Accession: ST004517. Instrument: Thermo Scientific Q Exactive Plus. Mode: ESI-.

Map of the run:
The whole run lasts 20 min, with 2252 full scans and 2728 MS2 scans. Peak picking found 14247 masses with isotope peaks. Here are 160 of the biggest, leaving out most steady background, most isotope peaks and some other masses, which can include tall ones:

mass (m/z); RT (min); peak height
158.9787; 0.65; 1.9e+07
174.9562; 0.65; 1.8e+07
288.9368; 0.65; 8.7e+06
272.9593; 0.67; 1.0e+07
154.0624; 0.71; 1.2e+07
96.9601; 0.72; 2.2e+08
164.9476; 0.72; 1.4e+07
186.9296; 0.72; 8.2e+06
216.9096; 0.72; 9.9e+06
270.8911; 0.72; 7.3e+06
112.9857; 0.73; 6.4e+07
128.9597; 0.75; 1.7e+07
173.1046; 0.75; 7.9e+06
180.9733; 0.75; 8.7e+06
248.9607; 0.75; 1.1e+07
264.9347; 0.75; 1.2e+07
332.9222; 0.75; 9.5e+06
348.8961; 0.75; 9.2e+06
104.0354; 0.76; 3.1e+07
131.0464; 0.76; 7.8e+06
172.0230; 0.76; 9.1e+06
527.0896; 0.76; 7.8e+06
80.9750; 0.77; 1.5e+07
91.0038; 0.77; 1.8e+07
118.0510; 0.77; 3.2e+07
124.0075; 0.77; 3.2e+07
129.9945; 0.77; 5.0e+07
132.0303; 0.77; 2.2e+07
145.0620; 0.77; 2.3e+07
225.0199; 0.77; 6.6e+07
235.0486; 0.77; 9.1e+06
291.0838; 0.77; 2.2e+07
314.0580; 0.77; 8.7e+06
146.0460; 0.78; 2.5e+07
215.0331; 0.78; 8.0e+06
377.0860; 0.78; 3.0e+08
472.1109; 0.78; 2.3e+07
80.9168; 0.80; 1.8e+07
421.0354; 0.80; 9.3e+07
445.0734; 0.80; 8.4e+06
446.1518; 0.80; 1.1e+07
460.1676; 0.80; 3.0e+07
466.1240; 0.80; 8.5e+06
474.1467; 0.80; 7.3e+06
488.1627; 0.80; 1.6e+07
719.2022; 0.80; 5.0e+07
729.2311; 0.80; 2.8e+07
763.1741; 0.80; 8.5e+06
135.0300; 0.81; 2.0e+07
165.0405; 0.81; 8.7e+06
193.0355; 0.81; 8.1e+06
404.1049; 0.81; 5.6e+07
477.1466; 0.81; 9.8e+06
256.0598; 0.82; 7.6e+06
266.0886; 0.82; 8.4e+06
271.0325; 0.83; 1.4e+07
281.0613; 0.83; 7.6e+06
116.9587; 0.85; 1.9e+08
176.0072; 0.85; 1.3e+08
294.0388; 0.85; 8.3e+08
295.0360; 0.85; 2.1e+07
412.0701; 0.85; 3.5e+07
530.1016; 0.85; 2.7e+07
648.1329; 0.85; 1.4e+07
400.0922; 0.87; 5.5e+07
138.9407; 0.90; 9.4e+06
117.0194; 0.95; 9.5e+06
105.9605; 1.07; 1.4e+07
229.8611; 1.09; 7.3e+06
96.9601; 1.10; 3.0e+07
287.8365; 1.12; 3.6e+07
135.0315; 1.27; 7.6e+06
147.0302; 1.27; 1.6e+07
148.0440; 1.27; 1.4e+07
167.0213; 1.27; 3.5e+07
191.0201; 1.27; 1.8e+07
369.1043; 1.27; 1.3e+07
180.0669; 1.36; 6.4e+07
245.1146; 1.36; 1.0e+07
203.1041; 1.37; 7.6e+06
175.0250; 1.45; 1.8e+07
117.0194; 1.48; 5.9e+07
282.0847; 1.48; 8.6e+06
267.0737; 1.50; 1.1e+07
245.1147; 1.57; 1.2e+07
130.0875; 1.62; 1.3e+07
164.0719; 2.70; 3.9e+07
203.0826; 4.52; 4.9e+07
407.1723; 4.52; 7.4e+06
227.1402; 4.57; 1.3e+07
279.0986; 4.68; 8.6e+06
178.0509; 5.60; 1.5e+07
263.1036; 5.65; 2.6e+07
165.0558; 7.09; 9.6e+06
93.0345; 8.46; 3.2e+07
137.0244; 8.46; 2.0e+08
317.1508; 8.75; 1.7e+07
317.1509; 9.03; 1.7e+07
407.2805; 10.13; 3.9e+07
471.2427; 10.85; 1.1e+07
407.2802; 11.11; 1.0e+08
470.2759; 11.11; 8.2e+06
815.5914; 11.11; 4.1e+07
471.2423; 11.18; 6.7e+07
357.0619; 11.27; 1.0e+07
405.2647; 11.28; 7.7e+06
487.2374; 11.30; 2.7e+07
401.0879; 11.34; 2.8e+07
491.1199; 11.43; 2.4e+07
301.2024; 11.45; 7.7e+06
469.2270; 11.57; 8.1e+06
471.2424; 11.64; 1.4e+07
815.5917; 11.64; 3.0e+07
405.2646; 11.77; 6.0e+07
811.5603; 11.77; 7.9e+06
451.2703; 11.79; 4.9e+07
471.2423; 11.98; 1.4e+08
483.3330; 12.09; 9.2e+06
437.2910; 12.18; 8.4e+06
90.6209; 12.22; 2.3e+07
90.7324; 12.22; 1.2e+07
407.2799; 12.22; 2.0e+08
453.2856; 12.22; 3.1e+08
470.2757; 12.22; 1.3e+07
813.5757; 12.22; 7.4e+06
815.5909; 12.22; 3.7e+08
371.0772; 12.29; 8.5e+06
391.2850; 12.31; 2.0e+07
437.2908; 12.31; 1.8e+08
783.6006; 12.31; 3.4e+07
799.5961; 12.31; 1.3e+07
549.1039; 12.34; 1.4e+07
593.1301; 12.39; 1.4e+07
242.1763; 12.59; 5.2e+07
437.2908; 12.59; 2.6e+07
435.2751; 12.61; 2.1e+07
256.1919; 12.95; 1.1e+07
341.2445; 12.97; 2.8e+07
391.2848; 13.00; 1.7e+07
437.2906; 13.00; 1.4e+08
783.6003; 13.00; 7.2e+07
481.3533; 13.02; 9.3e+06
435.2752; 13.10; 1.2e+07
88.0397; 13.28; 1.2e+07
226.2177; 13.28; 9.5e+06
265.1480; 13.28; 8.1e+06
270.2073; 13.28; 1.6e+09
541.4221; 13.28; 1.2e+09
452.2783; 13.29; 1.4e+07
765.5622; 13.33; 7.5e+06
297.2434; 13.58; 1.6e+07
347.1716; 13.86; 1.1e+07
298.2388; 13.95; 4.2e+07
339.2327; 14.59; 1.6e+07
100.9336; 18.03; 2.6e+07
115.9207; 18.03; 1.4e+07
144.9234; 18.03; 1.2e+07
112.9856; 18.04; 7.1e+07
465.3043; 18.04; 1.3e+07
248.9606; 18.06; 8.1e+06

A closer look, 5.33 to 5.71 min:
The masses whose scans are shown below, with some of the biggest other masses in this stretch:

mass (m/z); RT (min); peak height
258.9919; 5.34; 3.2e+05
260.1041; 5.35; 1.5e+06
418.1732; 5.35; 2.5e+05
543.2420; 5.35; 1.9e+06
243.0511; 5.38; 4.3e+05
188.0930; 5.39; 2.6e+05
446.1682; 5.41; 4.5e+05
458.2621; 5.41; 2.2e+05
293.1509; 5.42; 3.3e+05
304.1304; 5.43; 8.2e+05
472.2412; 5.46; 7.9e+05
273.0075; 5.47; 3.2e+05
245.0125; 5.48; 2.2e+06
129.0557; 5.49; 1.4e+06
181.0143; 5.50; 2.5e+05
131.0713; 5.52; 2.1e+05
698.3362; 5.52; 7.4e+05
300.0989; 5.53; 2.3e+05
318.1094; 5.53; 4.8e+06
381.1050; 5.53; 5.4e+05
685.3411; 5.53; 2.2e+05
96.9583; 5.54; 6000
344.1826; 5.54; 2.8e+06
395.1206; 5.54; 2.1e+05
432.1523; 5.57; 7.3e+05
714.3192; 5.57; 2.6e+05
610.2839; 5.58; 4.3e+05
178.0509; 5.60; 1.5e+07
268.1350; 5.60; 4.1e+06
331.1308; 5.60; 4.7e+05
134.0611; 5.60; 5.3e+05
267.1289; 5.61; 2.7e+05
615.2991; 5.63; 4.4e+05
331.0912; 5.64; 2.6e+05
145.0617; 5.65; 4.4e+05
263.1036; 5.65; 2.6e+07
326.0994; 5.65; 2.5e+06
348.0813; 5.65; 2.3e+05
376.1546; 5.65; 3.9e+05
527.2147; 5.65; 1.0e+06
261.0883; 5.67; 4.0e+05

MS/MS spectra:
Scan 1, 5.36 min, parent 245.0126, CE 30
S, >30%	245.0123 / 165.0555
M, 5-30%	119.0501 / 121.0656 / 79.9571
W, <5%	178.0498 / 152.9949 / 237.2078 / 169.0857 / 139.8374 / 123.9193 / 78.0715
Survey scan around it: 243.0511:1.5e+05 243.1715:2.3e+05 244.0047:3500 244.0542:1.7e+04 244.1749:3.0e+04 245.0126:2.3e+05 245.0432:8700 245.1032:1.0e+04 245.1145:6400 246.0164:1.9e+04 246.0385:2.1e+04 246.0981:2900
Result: Likely 3-(3-Hydroxyphenyl)propionic acid sulfate, O=C(O)CCc1cccc(OS(=O)(=O)O)c1 (C9H10O6S, [M-H]-). Estimated probability 0.81. Likely class: Phenylpropanoic acids.
Ranked candidates for C9H10O6S [M-H]-: 3-(3-Hydroxyphenyl)propionic acid sulfate, O=C(O)CCc1cccc(OS(=O)(=O)O)c1 0.81; none of these 0.19
Peak assignments: m/z 119.0501 C8H7O-; m/z 121.0656 C8H9O-; m/z 165.0555 C9H9O3- (*Oc1cccc(CCC(=O)O)c1); m/z 245.0123 precursor

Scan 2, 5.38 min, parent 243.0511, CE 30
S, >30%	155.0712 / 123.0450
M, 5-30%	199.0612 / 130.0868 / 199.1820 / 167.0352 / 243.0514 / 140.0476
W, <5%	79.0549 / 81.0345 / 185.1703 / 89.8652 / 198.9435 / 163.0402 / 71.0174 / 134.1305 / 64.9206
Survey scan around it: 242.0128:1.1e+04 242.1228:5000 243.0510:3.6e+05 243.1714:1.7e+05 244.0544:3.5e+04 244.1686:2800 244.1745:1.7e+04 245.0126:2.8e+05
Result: C10H11O7-; most likely C10H12O7 as [M-H]-. No structure assigned. Estimated probability 0.89.
Peak assignments: m/z 79.0549 C6H7-; m/z 123.0450 C7H7O2-; m/z 155.0712 C8H11O3- (loss of C2O4); m/z 167.0352 C8H7O4- (loss of C2H4O3); m/z 199.0612 C9H11O5- (loss of CO2); m/z 243.0514 precursor

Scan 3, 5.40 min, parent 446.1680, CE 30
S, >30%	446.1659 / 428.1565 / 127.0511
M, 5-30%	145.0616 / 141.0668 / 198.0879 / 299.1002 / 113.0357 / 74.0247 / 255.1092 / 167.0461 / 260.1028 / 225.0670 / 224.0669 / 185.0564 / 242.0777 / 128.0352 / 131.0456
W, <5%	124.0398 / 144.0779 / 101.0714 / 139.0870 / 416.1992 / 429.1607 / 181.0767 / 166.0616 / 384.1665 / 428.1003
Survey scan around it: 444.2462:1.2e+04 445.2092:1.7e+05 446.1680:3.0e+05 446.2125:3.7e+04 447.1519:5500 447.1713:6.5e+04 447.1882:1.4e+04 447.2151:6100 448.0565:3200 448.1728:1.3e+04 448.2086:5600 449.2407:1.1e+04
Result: Tentative composition C20H24N5O7-. Estimated probability 0.89.
Ranked candidates for C20H25N5O7 [M-H]-: NC(=O)CC(NC(=O)C(N)CCC(=O)O)C(=O)NC(Cc1c[nH]c2ccccc12)C(=O)O 0.14; NC(CCC(=O)O)C(=O)NC(Cc1c[nH]c2ccccc12)C(=O)NCC(=O)NCC(=O)O (in silico) 0.03; none of these 0.83
Peak assignments: m/z 74.0247 C2H4NO2-; m/z 101.0714 C4H9N2O-; m/z 113.0357 C4H5N2O2-; m/z 124.0398 C6H6NO2-; m/z 127.0511 C5H7N2O2-; m/z 128.0352 C5H6NO3-; m/z 131.0456 C4H7N2O3-; m/z 139.0870 C7H11N2O-; m/z 141.0668 C6H9N2O2-; m/z 144.0779 C5H10N3O2-; m/z 145.0616 C5H9N2O3-; m/z 166.0616 C7H8N3O2-; m/z 167.0461 C7H7N2O3-; m/z 181.0767 C12H9N2-; m/z 185.0564 C7H9N2O4-; m/z 198.0879 C8H12N3O3-; m/z 224.0669 C9H10N3O4-; m/z 225.0670 C13H9N2O2-; m/z 242.0777 C9H12N3O5-; m/z 255.1092 C10H15N4O4-; m/z 299.1002 C11H15N4O6-; m/z 384.1665 C19H22N5O4- (loss of CH2O3); m/z 428.1565 C20H22N5O6- (loss of H2O); m/z 446.1659 precursor

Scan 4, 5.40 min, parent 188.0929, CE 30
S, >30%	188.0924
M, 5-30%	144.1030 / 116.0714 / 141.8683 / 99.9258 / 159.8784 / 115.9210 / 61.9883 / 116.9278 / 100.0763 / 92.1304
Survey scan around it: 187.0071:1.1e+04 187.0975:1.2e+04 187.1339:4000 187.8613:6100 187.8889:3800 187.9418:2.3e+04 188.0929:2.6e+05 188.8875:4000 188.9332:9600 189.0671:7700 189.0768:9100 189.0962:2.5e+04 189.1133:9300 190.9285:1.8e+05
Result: Ion formula C8H14NO4-; adduct and structure open. Estimated probability 1.00.
Peak assignments: m/z 100.0763 C5H10NO- (loss of C3H4O3); m/z 116.0714 C5H10NO2- (loss of C3H4O2); m/z 144.1030 C7H14NO2- (loss of CO2); m/z 188.0924 precursor

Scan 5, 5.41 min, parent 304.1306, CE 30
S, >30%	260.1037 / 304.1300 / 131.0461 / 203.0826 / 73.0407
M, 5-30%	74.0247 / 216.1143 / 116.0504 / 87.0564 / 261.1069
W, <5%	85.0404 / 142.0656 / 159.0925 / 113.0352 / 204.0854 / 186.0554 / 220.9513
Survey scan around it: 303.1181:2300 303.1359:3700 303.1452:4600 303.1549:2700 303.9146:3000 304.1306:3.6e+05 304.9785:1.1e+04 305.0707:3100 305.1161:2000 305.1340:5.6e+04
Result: C15H18N3O4-; most likely C15H19N3O4 as [M-H]-. No structure assigned. Estimated probability 0.99. Likely class: Carboxylic acids and derivatives.
Ranked candidates for C15H19N3O4 [M-H]-: Thr-Trp, CC(O)C(N)C(=O)NC(Cc1c[nH]c2ccccc12)C(=O)O 0.51; none of these 0.49
Peak assignments: m/z 73.0407 C2H5N2O-; m/z 74.0247 C2H4NO2-; m/z 87.0564 C3H7N2O-; m/z 116.0504 C8H6N-; m/z 131.0461 C4H7N2O3-; m/z 203.0826 C11H11N2O2-; m/z 216.1143 C12H14N3O- (loss of C3H4O3); m/z 260.1037 C13H14N3O3- (loss of C2H4O); m/z 304.1300 precursor

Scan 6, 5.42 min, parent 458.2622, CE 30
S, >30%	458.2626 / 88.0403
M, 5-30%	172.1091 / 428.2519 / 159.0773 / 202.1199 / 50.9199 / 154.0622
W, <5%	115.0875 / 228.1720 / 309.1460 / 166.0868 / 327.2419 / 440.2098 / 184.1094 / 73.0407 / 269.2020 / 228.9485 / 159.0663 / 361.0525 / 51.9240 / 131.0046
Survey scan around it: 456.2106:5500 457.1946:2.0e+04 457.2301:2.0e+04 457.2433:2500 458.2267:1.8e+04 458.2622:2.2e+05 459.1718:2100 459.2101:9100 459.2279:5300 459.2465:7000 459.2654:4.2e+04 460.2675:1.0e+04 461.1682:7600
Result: C20H36N5O7-; most likely C20H37N5O7 as [M-H]-. No structure assigned. Estimated probability 0.96. Likely class: Carboxylic acids and derivatives.
Peak assignments: m/z 73.0407 C2H5N2O-; m/z 88.0403 C3H6NO2-; m/z 115.0875 C5H11N2O-; m/z 154.0622 C6H8N3O2-; m/z 159.0663 C7H11O4-; m/z 159.0773 C6H11N2O3-; m/z 166.0868 C9H12NO2-; m/z 172.1091 C7H14N3O2-; m/z 184.1094 C8H14N3O2-; m/z 202.1199 C8H16N3O3-; m/z 228.1720 C11H22N3O2-; m/z 269.2020 C18H25N2-; m/z 309.1460 C15H21N2O5-; m/z 428.2519 C19H34N5O6- (loss of CH2O); m/z 458.2626 precursor

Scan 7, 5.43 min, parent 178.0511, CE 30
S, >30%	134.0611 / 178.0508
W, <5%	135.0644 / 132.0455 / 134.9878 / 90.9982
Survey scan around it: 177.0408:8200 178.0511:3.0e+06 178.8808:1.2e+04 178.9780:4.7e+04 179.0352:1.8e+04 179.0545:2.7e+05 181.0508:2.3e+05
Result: C9H8NO3-; most likely C9H9NO3 as [M-H]-. No structure assigned. Estimated probability 0.98.
Peak assignments: m/z 134.0611 C8H8NO- (loss of CO2); m/z 178.0508 precursor

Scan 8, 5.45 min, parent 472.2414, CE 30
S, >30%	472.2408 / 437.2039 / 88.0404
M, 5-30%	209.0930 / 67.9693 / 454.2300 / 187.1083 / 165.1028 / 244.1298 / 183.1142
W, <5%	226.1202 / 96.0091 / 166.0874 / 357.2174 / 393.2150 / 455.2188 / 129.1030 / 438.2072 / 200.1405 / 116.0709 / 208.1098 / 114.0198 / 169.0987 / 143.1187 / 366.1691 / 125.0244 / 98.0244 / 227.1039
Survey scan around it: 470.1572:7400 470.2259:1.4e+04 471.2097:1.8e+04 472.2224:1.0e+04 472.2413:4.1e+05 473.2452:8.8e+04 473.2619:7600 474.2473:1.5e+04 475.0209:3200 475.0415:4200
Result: C20H34N5O8-; most likely C20H35N5O8 as [M-H]-. No structure assigned. Estimated probability 0.97. Likely class: Polypeptides.
Peak assignments: m/z 88.0404 C3H6NO2-; m/z 96.0091 C4H2NO2-; m/z 98.0244 C4H4NO2-; m/z 114.0198 C4H4NO3-; m/z 116.0709 C5H10NO2-; m/z 125.0244 C6H5O3-; m/z 129.1030 C6H13N2O-; m/z 143.1187 C7H15N2O-; m/z 165.1028 C9H13N2O-; m/z 166.0874 C9H12NO2-; m/z 169.0987 C8H13N2O2-; m/z 183.1142 C9H15N2O2-; m/z 187.1083 C8H15N2O3-; m/z 200.1405 C9H18N3O2-; m/z 208.1098 C10H14N3O2-; m/z 209.0930 C10H13N2O3-; m/z 226.1202 C10H16N3O3-; m/z 227.1039 C10H15N2O4-; m/z 244.1298 C10H18N3O4-; m/z 393.2150 C19H29N4O5- (loss of CH5NO3); m/z 437.2039 C20H29N4O7- (loss of H2O + NH3); m/z 454.2300 C20H32N5O7- (loss of H2O); m/z 472.2408 precursor

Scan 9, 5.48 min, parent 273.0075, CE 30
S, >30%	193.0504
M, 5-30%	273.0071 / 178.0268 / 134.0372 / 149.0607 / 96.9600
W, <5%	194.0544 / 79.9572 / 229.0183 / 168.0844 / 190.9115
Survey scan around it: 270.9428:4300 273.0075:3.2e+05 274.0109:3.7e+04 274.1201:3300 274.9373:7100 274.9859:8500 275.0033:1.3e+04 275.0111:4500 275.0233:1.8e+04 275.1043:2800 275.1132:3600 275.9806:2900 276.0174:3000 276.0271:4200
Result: C10H9O7S-; most likely C10H10O7S as [M-H]-. No structure assigned. Estimated probability 1.00. Likely class: Cinnamic acids and derivatives.
Ranked candidates for C10H10O7S [M-H]-: ferulic acid 4-sulfate, COc1cc(C=CC(=O)O)ccc1OS(=O)(=O)O 0.48; Isoferulic acid 3-sulfate, COc1ccc(C=CC(=O)O)cc1OS(=O)(=O)O 0.09; none of these 0.43
Peak assignments: m/z 96.9600 HO4S-; m/z 134.0372 C8H6O2-•; m/z 149.0607 C9H9O2-; m/z 178.0268 C9H6O4-•; m/z 193.0504 C10H9O4- (loss of SO3); m/z 273.0071 precursor

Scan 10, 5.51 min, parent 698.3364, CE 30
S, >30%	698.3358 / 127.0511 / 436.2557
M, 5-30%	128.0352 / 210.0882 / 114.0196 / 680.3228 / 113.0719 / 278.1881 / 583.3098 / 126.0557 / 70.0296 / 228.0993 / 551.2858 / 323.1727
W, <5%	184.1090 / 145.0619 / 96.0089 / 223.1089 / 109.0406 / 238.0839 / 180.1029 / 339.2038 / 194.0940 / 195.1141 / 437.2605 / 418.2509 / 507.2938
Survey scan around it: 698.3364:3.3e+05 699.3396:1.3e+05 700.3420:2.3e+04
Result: Tentatively CCC(C)C(NC(=O)C(CCC(=O)O)NC(=O)C(N)CCC(=O)O)C(=O)NC(C(=O)N1CCCC1C(=O)NC(CC(N)=O)C(=O)O)C(C)C or a related isomer (C30H49N7O12, [M-H]-). Estimated probability 0.52. Likely class: Carboxylic acids and derivatives.
Ranked candidates for C30H49N7O12 [M-H]-: CCC(C)C(NC(=O)C(CCC(=O)O)NC(=O)C(N)CCC(=O)O)C(=O)NC(C(=O)N1CCCC1C(=O)NC(CC(N)=O)C(=O)O)C(C)C 0.21; none of these 0.79
Peak assignments: m/z 70.0296 C3H4NO-; m/z 96.0089 C4H2NO2-; m/z 109.0406 C5H5N2O-; m/z 113.0719 C5H9N2O-; m/z 114.0196 C4H4NO3-; m/z 126.0557 C6H8NO2-; m/z 127.0511 C5H7N2O2-; m/z 128.0352 C5H6NO3-; m/z 145.0619 C5H9N2O3-; m/z 180.1029 C10H14NO2-; m/z 184.1090 C8H14N3O2-; m/z 194.0940 C9H12N3O2-; m/z 195.1141 C10H15N2O2-; m/z 210.0882 C9H12N3O3-; m/z 223.1089 C11H15N2O3-; m/z 278.1881 C15H24N3O2-; m/z 323.1727 C15H23N4O4-; m/z 339.2038 C16H27N4O4-; m/z 418.2509 C14H36N5O9-; m/z 583.3098 C26H43N6O9-; m/z 698.3358 precursor

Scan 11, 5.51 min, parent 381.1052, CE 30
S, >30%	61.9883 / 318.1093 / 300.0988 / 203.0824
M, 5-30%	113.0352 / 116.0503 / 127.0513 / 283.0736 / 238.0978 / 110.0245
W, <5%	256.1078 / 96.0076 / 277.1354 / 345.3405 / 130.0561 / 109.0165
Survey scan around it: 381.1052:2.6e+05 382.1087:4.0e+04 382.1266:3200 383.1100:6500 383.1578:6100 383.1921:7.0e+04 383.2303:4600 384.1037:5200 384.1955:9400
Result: Formula candidates: C15H17N4O8- 0.63. Under C15H17N4O8-: peaks explained: 238.0978 C14H12N3O-, 203.0824 C11H11N2O2-, 127.0513 C5H7N2O2-, 116.0503 C8H6N-, 113.0352 C4H5N2O2-, 110.0245 C5H4NO2-.

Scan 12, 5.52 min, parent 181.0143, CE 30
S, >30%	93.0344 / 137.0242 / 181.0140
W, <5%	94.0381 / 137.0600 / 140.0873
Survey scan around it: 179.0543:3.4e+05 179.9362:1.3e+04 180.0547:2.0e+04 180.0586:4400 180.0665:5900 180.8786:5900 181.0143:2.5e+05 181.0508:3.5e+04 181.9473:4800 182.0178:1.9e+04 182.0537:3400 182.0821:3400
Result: C8H5O5-; most likely C8H6O5 as [M-H]-. No structure assigned. Estimated probability 1.00.
Ranked candidates for C8H6O5 [M-H]-: 2-hydroxyisophthalic acid, O=C(O)c1cccc(C(=O)O)c1O 0.11; 4-Hydroxyisophthalic acid, O=C(O)c1ccc(O)c(C(=O)O)c1 0.11; 5-Hydroxyisophthalic acid, O=C(O)c1cc(O)cc(C(=O)O)c1 0.11; 3-Hydroxyphthalic acid, O=C(O)c1cccc(O)c1C(=O)O 0.11; 4-hydroxyphthalic acid, O=C(O)c1ccc(O)cc1C(=O)O 0.07; none of these 0.49
Peak assignments: m/z 93.0344 C6H5O- (loss of C2O4); m/z 137.0242 C7H5O3- (loss of CO2); m/z 181.0140 precursor

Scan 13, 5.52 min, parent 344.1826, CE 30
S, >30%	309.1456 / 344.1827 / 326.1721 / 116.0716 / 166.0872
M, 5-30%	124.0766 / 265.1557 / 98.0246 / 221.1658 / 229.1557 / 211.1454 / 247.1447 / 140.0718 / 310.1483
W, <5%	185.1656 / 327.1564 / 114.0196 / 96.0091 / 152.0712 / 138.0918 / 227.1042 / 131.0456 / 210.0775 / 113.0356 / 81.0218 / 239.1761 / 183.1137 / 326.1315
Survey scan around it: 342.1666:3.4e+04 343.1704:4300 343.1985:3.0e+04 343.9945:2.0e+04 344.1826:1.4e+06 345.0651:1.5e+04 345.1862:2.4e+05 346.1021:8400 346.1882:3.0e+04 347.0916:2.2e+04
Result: C15H26N3O6-; most likely C15H27N3O6 as [M-H]-. No structure assigned. Estimated probability 0.98. Likely class: Polypeptides.
Ranked candidates for C15H27N3O6 [M-H]-: Asp-Leu-Val, CC(C)CC(NC(=O)C(N)CC(=O)O)C(=O)NC(C(=O)O)C(C)C 0.08; Asp-Val-Ile, CCC(C)C(NC(=O)C(NC(=O)C(N)CC(=O)O)C(C)C)C(=O)O 0.07; Asp-Val-Leu, CC(C)CC(NC(=O)C(NC(=O)C(N)CC(=O)O)C(C)C)C(=O)O 0.06; Asp-Ile-Val, CCC(C)C(NC(=O)C(N)CC(=O)O)C(=O)NC(C(=O)O)C(C)C 0.04; none of these 0.75
Peak assignments: m/z 98.0246 C4H4NO2-; m/z 116.0716 C5H10NO2-; m/z 124.0766 C7H10NO-; m/z 140.0718 C7H10NO2-; m/z 166.0872 C9H12NO2-; m/z 185.1656 C10H21N2O-; m/z 211.1454 C11H19N2O2-; m/z 221.1658 C13H21N2O-; m/z 229.1557 C11H21N2O3-; m/z 247.1447 C14H19N2O2-; m/z 265.1557 C14H21N2O3- (loss of CH5NO3); m/z 309.1456 C15H21N2O5- (loss of H2O + NH3); m/z 326.1721 C15H24N3O5- (loss of H2O); m/z 344.1827 precursor

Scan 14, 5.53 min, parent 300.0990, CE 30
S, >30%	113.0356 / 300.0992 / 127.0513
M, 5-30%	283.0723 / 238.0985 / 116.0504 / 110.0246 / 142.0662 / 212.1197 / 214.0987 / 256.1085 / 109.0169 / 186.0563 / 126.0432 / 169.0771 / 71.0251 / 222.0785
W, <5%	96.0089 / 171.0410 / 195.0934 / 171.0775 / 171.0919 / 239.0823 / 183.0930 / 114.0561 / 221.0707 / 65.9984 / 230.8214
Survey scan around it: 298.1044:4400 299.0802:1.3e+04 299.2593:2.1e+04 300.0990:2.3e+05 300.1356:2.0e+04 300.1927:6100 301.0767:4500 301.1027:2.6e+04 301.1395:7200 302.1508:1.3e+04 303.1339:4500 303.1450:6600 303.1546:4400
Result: Tentative composition C15H14N3O4-. Estimated probability 0.79.
Peak assignments: m/z 71.0251 C2H3N2O-; m/z 96.0089 C4H2NO2-; m/z 109.0169 C5H3NO2-•; m/z 110.0246 C5H4NO2-; m/z 113.0356 C4H5N2O2-; m/z 116.0504 C8H6N-; m/z 126.0432 C5H6N2O2-•; m/z 127.0513 C5H7N2O2-; m/z 142.0662 C10H8N-; m/z 169.0771 C11H9N2-; m/z 186.0563 C11H8NO2-; m/z 212.1197 C13H14N3- (loss of C2O4); m/z 214.0987 C12H12N3O- (loss of C3H2O3); m/z 238.0985 C14H12N3O- (loss of CH2O3); m/z 256.1085 C14H14N3O2- (loss of CO2); m/z 283.0723 C15H11N2O4- (loss of NH3); m/z 300.0992 precursor

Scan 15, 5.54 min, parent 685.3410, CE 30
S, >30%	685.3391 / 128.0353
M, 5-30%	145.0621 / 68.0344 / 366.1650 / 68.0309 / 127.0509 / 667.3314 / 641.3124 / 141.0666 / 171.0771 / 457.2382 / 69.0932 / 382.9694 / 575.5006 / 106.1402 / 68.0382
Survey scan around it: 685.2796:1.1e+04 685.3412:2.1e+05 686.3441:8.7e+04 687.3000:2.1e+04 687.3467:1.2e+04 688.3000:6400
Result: Unknown.

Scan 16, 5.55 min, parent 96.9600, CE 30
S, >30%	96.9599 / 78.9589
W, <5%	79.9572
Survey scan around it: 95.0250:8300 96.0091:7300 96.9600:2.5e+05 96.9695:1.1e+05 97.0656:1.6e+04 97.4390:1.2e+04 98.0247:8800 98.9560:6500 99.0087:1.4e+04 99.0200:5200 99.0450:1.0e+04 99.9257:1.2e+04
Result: Ion formula HO4S-; adduct and structure open. May be an in-source fragment.

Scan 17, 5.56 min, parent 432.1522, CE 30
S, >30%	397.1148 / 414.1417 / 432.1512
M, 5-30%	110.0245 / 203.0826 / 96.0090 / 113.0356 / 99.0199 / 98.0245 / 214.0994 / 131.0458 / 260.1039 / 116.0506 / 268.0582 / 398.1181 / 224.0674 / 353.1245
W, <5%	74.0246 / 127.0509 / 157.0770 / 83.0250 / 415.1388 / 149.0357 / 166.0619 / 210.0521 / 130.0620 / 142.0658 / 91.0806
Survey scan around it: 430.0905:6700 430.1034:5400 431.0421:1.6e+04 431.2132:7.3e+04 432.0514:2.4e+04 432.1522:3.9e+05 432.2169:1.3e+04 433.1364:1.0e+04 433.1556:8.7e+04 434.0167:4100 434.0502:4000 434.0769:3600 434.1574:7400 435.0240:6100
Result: Tentative composition C19H22N5O7-. Estimated probability 0.62.
Ranked candidates for C19H23N5O7 [M-H]-: NC(=O)CC(NC(=O)C(N)Cc1c[nH]c2ccccc12)C(=O)NC(CC(=O)O)C(=O)O 0.07; NC(CC(=O)O)C(=O)NCC(=O)NCC(=O)NC(Cc1c[nH]c2ccccc12)C(=O)O (in silico) 0.05; NC(=O)CC(N)C(=O)NC(CC(=O)O)C(=O)NC(Cc1c[nH]c2ccccc12)C(=O)O 0.04; NC(=O)CC(NC(=O)C(Cc1c[nH]c2ccccc12)NC(=O)C(N)CC(=O)O)C(=O)O 0.03; none of these 0.81
Peak assignments: m/z 74.0246 C2H4NO2-; m/z 96.0090 C4H2NO2-; m/z 98.0245 C4H4NO2-; m/z 99.0199 C3H3N2O2-; m/z 110.0245 C5H4NO2-; m/z 113.0356 C4H5N2O2-; m/z 116.0506 C8H6N-; m/z 127.0509 C5H7N2O2-; m/z 131.0458 C4H7N2O3-; m/z 157.0770 C10H9N2-; m/z 203.0826 C11H11N2O2-; m/z 214.0994 C12H12N3O-; m/z 224.0674 C9H10N3O4-; m/z 260.1039 C13H14N3O3-; m/z 268.0582 C10H10N3O6-; m/z 353.1245 C18H17N4O4- (loss of CH5NO3); m/z 397.1148 C19H17N4O6- (loss of H2O + NH3); m/z 414.1417 C19H20N5O6- (loss of H2O); m/z 432.1512 precursor

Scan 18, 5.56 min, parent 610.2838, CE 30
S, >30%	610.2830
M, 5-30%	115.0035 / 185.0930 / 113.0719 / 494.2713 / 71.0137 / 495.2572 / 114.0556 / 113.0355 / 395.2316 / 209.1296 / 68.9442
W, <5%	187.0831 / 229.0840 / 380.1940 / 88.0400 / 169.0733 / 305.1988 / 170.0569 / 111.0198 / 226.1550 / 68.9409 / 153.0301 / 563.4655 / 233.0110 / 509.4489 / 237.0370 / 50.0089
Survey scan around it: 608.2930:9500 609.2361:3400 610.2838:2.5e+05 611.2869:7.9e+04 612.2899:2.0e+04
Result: No annotation.

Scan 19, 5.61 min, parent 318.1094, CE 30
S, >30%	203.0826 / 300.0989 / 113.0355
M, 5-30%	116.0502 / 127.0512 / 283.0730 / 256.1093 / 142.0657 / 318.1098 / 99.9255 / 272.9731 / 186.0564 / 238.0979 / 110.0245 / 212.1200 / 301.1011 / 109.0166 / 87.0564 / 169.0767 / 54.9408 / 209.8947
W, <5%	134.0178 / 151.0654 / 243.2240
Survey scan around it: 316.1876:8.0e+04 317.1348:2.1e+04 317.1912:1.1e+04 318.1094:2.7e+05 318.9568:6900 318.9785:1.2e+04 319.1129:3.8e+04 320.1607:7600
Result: [M-H]- of C15H17N3O5; probably aspartyltryptophan, NC(CC(=O)O)C(=O)NC(Cc1c[nH]c2ccccc12)C(=O)O or a near isomer. Estimated probability 0.71. Likely class: Carboxylic acids and derivatives.
Peak assignments: m/z 87.0564 C3H7N2O-; m/z 110.0245 C5H4NO2-; m/z 113.0355 C4H5N2O2-; m/z 116.0502 C8H6N-; m/z 127.0512 C5H7N2O2-; m/z 142.0657 C10H8N-; m/z 169.0767 C11H9N2-; m/z 186.0564 C11H8NO2-; m/z 203.0826 C11H11N2O2-; m/z 212.1200 C13H14N3-; m/z 238.0979 C14H12N3O- (loss of CH4O4); m/z 256.1093 C14H14N3O2- (loss of CH2O3); m/z 283.0730 C15H11N2O4- (loss of H2O + NH3); m/z 300.0989 C15H14N3O4- (loss of H2O); m/z 318.1098 precursor

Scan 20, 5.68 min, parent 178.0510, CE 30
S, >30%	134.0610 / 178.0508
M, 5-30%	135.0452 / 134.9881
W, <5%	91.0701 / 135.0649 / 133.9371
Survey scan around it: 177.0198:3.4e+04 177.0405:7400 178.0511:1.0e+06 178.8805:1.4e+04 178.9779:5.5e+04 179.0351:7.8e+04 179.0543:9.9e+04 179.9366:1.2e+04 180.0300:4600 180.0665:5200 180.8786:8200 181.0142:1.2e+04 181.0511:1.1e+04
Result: C9H8NO3-; most likely C9H9NO3 as [M-H]-. No structure assigned. Estimated probability 0.98.
Peak assignments: m/z 134.0610 C8H8NO- (loss of CO2); m/z 135.0452 C8H7O2- (loss of HNCO); m/z 178.0508 precursor

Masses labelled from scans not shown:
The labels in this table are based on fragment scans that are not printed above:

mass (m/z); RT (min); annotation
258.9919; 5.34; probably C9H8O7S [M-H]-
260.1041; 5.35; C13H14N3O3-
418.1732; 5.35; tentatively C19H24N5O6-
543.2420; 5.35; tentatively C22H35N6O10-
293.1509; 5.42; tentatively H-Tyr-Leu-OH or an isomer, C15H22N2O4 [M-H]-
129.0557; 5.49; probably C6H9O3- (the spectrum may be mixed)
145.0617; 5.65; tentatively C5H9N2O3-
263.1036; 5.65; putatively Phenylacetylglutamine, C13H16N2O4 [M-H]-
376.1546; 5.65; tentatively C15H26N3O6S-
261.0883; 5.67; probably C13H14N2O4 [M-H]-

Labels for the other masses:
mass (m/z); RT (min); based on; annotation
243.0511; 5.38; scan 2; probably C10H12O7 [M-H]-
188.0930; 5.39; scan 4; C8H14NO4-
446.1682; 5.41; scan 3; tentatively C20H24N5O7-
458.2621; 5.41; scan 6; probably C20H37N5O7 [M-H]-
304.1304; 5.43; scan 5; probably C15H19N3O4 [M-H]-
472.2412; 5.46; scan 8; probably C20H35N5O8 [M-H]-
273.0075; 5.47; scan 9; probably C10H10O7S [M-H]-
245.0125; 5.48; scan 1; likely 3-(3-Hydroxyphenyl)propionic acid sulfate, C9H10O6S [M-H]-
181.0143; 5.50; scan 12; probably C8H6O5 [M-H]-
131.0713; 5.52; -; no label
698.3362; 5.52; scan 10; tentatively CCC(C)C(NC(=O)C(CCC(=O)O)NC(=O)C(N)CCC(=O)O)C(=O)NC(C(=O)N1CCCC1C(=O)NC(CC(N)=O)C(=O)O)C(C)C or an isomer, C30H49N7O12 [M-H]-
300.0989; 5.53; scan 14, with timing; probably [M-H-H2O]- of the molecule that gives 318.1094 (likely aspartyltryptophan or an isomer)
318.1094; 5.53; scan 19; likely aspartyltryptophan or an isomer, C15H17N3O5 [M-H]-
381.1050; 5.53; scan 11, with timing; probably [M+NO3]- of the molecule that gives 318.1094 (likely aspartyltryptophan or an isomer)
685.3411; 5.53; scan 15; no label
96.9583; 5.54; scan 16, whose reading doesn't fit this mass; no label
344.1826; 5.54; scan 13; probably C15H27N3O6 [M-H]-
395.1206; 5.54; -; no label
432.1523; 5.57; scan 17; tentatively C19H22N5O7-
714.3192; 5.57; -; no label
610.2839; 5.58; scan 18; no label
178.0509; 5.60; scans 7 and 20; probably C9H9NO3 [M-H]-
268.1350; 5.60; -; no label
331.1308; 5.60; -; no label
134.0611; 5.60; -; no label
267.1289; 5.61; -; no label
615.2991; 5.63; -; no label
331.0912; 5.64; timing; probably [M-H+HCOONa]- of the molecule that gives 263.1036 (putatively Phenylacetylglutamine)
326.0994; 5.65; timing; probably [M+NO3]- of the molecule that gives 263.1036 (putatively Phenylacetylglutamine)
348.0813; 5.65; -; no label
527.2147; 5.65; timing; probably [2M-H]- of the molecule that gives 263.1036 (putatively Phenylacetylglutamine)

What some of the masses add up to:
- At 5.53 min, 3 masses probably come from one molecule, likely aspartyltryptophan or an isomer (C15H17N3O5): 318.1094 [M-H]-, 381.1050 [M+NO3]- and 300.0989 [M-H-H2O]-.
- At 5.65 min, 4 masses probably come from one molecule, putatively Phenylacetylglutamine (C13H16N2O4): 263.1036 [M-H]-, 326.0994 [M+NO3]-, 331.0912 [M-H+HCOONa]- and 527.2147 [2M-H]-.